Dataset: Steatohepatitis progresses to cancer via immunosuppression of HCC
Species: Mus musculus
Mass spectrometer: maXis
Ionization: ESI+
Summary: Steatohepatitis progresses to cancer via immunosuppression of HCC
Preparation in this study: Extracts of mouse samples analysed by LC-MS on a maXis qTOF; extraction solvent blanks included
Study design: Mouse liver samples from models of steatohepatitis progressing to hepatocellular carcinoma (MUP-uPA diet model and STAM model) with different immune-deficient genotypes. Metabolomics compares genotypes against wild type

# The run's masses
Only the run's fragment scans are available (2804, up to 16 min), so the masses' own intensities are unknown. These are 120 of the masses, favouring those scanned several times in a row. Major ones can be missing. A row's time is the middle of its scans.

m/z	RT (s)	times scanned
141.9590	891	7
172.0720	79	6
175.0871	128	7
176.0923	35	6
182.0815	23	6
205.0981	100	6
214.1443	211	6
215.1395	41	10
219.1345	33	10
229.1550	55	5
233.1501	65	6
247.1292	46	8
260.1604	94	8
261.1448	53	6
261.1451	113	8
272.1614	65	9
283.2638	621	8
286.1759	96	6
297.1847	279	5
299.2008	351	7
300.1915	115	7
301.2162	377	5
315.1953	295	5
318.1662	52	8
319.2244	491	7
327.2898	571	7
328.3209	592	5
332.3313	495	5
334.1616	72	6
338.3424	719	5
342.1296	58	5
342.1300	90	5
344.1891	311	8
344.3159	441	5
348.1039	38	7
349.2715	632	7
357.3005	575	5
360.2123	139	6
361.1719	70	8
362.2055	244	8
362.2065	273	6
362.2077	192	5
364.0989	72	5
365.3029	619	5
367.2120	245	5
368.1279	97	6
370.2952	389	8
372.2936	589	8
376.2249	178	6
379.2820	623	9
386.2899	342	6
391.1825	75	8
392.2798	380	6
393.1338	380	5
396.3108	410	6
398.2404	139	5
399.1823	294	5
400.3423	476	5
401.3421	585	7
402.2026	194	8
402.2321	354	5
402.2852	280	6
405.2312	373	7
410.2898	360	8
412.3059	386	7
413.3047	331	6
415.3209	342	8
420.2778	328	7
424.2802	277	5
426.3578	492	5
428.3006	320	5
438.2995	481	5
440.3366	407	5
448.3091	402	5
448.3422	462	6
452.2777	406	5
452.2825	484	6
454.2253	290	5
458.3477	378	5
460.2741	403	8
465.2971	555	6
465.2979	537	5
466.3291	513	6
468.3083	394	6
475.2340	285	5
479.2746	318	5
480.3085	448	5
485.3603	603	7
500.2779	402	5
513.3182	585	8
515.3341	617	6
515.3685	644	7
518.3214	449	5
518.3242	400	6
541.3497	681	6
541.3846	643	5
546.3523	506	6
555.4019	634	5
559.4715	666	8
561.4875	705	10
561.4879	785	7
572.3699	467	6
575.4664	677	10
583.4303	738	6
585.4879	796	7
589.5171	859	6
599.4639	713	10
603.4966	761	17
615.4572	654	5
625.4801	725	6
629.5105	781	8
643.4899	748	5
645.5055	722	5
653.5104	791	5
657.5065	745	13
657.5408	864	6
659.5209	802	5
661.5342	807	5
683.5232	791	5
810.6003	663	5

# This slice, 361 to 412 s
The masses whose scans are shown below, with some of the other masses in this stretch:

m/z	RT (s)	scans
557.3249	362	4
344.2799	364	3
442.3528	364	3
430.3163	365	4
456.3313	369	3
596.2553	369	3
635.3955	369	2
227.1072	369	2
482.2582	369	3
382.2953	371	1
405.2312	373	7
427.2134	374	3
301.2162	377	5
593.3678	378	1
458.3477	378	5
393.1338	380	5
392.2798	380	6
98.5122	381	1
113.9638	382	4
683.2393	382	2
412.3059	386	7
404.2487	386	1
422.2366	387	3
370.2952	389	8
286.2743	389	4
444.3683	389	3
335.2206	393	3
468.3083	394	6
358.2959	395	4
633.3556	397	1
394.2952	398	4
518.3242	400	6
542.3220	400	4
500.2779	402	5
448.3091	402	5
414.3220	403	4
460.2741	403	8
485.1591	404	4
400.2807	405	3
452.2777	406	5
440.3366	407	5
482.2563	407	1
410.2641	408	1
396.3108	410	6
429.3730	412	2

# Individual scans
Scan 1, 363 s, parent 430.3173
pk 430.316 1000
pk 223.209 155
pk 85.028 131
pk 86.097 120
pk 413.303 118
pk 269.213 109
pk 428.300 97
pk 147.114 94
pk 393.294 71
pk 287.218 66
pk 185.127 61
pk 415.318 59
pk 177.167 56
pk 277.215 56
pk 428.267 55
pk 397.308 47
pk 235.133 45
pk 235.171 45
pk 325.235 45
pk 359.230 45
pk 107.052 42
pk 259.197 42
Level 3: CAR 16:1;O2 | C23H43NO6 | [M+H]+. The places of the oxygens and of any double bond are not determined.
Assigned peaks: 85.028: C4H5O2+; 86.097: C5H12N+; 235.133: C14H19O3+; 430.316: C23H44NO6+ precursor

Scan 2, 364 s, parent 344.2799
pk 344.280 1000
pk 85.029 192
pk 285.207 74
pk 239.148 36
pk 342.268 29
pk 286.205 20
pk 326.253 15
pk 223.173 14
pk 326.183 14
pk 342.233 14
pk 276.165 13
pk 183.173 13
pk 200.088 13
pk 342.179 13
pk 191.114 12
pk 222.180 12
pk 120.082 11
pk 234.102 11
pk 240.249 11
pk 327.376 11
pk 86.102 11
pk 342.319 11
Ion formula C19H38NO4+; adduct and structure open. (p = 1.00). Class: Fatty Acyls.
Assigned peaks: 85.029: C4H5O2+; 120.082: C8H10N+; 285.207: C16H29O4+ (loss of C3H9N); 344.280: C19H38NO4+ precursor

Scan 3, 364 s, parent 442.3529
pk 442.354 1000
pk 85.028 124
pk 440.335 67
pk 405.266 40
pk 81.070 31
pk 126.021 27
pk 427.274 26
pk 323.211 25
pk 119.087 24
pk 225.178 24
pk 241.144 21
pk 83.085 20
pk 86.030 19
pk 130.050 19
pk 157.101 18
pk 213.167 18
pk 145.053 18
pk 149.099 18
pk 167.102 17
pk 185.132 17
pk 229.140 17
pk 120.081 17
Best ion formula, uncertain: C25H48NO5+. A better scan would help confirm this.

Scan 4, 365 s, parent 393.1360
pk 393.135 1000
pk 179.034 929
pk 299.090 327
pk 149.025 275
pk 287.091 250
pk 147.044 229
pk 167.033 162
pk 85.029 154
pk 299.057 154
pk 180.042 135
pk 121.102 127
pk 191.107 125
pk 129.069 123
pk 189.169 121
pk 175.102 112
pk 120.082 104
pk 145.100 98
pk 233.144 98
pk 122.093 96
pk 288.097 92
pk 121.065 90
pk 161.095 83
Low-mass fragments fit 121.102 C9H13+, 121.065 C8H9O+, 85.029 C4H5O2+. No formula scored well. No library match.

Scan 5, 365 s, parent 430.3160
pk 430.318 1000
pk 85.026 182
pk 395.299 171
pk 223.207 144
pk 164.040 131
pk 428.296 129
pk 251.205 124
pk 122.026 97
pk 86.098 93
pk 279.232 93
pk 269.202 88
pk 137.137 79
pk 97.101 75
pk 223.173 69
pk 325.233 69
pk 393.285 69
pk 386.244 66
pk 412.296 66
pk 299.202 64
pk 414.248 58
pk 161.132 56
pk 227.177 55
Low-mass fragments fit 161.132 C12H17+, 97.101 C7H13+. No formula scored well. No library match.

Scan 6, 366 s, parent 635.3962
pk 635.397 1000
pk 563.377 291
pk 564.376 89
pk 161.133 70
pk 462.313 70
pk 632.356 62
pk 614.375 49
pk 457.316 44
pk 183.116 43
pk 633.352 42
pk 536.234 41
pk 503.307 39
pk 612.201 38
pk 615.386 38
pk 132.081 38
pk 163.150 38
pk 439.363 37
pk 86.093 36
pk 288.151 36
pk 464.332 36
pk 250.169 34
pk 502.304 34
Low-mass fragments fit 161.133 C12H17+, 132.081 C9H10N+. No formula scored well. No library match.

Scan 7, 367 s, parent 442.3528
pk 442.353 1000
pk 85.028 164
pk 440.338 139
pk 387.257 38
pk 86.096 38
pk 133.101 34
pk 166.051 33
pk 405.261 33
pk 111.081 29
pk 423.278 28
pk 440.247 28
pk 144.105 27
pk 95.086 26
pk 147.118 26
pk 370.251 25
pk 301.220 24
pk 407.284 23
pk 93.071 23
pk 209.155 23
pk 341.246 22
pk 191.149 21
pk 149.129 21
Best ion formula, uncertain: C25H48NO5+.

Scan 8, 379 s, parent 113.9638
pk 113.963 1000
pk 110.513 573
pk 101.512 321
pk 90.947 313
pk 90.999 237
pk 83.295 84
Likely inorganic or metal-containing ion. A better scan would help confirm this. (p = 0.78)

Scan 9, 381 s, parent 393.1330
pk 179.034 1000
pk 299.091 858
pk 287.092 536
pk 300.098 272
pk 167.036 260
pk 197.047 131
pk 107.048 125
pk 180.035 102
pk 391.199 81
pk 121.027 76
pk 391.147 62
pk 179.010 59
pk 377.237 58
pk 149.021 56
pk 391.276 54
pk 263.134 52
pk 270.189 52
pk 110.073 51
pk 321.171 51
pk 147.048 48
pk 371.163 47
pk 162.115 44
Ion C23H21O6+, likely [M+H]+ of C23H20O6; structure open. A better scan would help confirm this. (p = 0.90).
Structure candidates for C23H20O6 [M+H]+, most likely first: COc1cc(O)c(Cc2ccccc2O)c(O)c1C(=O)C=Cc1ccc(O)cc1 (0.31); COc1cc(O)c(Cc2cccc(O)c2O)c(O)c1C(=O)C=Cc1ccccc1 (0.06); Methylphelligrin B, COc1cc(O)c2c(c1Cc1ccccc1O)OC(c1ccc(O)cc1)CC2=O (0.03); COc1cc(O)c(Cc2c(O)cccc2O)c(O)c1C(=O)C=Cc1ccccc1 (0.03); something else (0.57)
Assigned peaks: 107.048: C7H7O+; 179.034: C9H7O4+; 287.092: C16H15O5+ (loss of C7H6O); 299.091: C17H15O5+ (loss of C6H6O)

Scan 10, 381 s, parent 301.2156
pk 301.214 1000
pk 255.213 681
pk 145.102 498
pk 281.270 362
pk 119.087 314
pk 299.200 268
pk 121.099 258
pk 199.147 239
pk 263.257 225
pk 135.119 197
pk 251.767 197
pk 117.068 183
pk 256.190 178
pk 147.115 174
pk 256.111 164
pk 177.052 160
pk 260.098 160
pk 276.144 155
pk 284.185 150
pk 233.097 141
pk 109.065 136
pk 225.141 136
Low-mass fragments fit 145.102 C11H13+. No formula scored well. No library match.

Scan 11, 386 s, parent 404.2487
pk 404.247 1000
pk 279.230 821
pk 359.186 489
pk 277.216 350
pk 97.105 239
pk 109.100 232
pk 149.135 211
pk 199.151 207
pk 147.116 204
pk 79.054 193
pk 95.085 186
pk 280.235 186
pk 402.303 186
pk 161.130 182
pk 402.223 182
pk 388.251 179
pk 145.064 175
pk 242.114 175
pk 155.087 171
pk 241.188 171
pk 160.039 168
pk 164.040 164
Low-mass fragments fit 95.085 C7H11+, 79.054 C6H7+. No formula scored well. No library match.

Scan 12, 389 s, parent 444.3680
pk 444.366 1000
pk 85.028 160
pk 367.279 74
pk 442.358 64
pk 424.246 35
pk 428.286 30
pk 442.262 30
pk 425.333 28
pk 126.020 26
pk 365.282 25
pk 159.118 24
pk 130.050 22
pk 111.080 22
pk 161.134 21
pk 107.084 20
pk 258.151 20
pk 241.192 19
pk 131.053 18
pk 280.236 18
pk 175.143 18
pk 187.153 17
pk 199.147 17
Lipid: CAR 18:0;O (C25H49NO5, [M+H]+). The places of the oxygens and of any double bond are not determined.
Assigned peaks: 85.028: C4H5O2+; 111.080: C7H11O+; 130.050: C5H8NO3+; 159.118: C12H15+; 444.366: C25H50NO5+ precursor

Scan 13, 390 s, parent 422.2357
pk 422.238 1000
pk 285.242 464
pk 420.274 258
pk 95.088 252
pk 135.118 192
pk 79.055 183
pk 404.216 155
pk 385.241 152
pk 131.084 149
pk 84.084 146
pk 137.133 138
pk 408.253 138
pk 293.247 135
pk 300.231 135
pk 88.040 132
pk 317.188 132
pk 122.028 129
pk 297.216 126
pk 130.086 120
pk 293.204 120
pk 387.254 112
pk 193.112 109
Low-mass fragments fit 137.133 C10H17+, 130.086 C6H12NO2+, 88.040 C3H6NO2+. No formula scored well. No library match.

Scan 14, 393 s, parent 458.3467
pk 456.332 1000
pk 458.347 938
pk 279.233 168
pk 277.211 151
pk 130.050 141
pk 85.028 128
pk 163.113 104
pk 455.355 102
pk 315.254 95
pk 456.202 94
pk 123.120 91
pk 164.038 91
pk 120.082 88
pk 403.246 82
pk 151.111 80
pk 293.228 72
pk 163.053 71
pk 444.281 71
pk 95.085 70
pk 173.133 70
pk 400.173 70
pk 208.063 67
Formula candidates: C25H48NO6+, score 0.50. Under C25H48NO6+: assigned ions: 315.254 C18H35O4+, 279.233 C18H31O2+, 173.133 C13H17+, 163.053 C13H7+, 151.111 C10H15O+, 130.050 C5H8NO3+, 120.082 C8H10N+, 95.085 C7H11+, 85.028 C4H5O2+. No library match.

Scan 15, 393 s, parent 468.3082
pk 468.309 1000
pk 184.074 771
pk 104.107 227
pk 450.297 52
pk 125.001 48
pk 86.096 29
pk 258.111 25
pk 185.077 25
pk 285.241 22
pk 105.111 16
Lipid: LPC 14:0 (C22H46NO7P, [M+H]+). The spectrum gives chain length, not branching or attachment site.
Assigned peaks: 104.107: C5H14NO+; 184.074: C5H15NO4P+; 450.297: C22H45NO6P+ (loss of H2O); 468.309: C22H47NO7P+ precursor

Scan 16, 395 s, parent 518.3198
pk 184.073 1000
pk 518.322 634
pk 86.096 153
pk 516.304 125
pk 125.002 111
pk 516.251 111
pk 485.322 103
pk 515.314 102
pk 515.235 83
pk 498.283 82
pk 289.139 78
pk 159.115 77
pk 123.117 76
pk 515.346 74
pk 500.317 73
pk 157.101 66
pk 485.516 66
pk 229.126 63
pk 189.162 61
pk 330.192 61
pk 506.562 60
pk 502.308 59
Low-mass fragments fit 157.101 C12H13+, 123.117 C9H15+, 86.096 C5H12N+. No formula scored well. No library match.

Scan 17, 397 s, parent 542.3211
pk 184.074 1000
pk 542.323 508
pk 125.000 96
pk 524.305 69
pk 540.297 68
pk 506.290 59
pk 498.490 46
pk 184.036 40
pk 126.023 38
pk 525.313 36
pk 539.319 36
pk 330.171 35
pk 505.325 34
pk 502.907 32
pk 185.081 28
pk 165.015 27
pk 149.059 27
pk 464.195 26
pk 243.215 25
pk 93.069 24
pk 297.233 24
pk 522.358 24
Best ion formula, uncertain: C28H49NO7P+. A better scan would help confirm this. (p = 0.85).
Assigned peaks: 125.000: C2H6O4P+; 184.074: C5H15NO4P+; 542.323: C28H49NO7P+ precursor

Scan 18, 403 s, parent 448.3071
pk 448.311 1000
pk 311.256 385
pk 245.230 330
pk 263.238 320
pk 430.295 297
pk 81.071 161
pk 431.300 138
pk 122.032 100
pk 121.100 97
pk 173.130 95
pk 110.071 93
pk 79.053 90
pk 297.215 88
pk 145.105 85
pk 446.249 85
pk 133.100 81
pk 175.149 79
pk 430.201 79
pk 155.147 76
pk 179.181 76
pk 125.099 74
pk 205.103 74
Best ion formula, uncertain: C23H46NO5S+. A better scan would help confirm this.

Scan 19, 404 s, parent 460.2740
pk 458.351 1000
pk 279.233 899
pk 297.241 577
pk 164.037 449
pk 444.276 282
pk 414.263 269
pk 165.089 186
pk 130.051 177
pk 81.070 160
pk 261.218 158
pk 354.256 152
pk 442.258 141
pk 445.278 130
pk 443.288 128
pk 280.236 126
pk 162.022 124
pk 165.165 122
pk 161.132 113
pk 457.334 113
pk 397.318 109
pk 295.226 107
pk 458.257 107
Ion formula C23H42NO6S+; adduct and structure open. A better scan would help confirm this.

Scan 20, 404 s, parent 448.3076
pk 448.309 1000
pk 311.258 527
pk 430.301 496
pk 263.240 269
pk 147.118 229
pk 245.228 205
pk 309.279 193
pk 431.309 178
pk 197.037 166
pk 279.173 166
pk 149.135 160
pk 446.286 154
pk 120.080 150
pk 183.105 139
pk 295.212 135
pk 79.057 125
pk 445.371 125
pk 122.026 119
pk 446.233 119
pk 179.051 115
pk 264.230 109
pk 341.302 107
Best ion formula, uncertain: C23H46NO5S+. A better scan would help confirm this.

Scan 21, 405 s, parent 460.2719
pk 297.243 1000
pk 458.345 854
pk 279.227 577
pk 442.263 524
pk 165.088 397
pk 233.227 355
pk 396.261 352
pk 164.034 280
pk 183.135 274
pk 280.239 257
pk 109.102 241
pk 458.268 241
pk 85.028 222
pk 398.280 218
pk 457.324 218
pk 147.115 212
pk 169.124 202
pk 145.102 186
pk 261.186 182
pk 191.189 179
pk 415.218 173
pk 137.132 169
Best ion formula, uncertain: C23H42NO6S+.

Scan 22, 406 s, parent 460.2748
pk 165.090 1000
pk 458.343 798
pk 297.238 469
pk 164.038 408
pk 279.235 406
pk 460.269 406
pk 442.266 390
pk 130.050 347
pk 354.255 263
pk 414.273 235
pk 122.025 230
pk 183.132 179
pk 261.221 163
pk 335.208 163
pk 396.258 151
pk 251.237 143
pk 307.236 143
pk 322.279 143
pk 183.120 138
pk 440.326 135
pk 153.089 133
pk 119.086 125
Best ion formula, uncertain: C23H42NO6S+. A better scan would help confirm this.

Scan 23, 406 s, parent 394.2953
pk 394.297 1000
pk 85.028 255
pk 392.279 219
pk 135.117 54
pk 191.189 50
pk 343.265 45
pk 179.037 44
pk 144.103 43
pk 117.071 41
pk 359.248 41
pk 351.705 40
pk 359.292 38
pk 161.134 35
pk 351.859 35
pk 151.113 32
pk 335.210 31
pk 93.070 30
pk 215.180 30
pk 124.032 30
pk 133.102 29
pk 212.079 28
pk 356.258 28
Best ion formula, uncertain: C23H40NO4+.

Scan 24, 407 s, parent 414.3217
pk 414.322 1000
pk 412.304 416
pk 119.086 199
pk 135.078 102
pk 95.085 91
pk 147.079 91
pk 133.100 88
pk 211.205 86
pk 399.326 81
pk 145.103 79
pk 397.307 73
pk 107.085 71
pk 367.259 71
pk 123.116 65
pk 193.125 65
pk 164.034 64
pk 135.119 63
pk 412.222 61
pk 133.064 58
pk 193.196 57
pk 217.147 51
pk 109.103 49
Best ion formula, uncertain: C23H44NO5+. Another ion of the same compound would help confirm this.

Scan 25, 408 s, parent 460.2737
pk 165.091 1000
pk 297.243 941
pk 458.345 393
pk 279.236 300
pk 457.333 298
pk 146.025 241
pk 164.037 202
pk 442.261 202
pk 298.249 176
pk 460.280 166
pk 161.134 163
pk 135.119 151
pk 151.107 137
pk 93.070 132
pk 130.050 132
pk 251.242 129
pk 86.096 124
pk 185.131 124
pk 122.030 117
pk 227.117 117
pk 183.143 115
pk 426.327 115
Best ion formula, uncertain: C23H42NO6S+. A better scan would help confirm this.

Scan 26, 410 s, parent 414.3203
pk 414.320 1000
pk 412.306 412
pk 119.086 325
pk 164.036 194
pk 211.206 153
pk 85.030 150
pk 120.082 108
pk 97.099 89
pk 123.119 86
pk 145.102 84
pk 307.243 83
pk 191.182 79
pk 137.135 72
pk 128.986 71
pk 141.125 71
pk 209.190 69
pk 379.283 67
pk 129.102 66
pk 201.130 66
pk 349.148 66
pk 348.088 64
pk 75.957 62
Best ion formula, uncertain: C23H44NO5+.

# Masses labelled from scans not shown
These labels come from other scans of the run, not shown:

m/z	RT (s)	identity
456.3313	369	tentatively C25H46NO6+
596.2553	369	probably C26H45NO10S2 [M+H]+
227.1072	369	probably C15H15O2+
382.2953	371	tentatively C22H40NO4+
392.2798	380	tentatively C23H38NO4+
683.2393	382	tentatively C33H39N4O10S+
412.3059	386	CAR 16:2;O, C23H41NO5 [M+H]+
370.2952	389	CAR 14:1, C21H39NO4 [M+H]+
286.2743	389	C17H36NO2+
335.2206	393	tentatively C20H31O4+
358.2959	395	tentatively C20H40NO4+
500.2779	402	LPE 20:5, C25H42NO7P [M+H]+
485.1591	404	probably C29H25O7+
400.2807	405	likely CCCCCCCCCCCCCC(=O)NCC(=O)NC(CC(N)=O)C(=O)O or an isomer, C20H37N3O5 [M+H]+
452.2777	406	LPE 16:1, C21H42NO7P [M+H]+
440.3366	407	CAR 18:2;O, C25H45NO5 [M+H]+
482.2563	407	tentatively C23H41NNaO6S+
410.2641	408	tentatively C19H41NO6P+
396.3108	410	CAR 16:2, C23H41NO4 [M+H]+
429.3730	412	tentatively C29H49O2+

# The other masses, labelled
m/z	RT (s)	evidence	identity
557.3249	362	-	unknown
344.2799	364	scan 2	C19H38NO4+
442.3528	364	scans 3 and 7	tentatively C25H48NO5+
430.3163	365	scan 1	CAR 16:1;O2, C23H43NO6 [M+H]+
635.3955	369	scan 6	unknown
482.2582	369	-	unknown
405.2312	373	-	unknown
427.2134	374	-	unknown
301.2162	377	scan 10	unknown
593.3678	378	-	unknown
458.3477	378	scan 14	unknown
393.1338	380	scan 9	probably C23H20O6 [M+H]+
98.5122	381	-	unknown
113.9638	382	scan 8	probably an inorganic or metal-containing ion
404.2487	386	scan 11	unknown
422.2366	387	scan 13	unknown
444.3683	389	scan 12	CAR 18:0;O, C25H49NO5 [M+H]+
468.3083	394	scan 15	LPC 14:0, C22H46NO7P [M+H]+
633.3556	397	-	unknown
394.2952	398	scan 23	tentatively C23H40NO4+
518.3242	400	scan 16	unknown
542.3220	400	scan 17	tentatively C28H49NO7P+
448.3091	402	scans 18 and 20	tentatively C23H46NO5S+
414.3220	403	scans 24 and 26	tentatively C23H44NO5+
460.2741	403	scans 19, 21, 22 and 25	probably C23H42NO6S+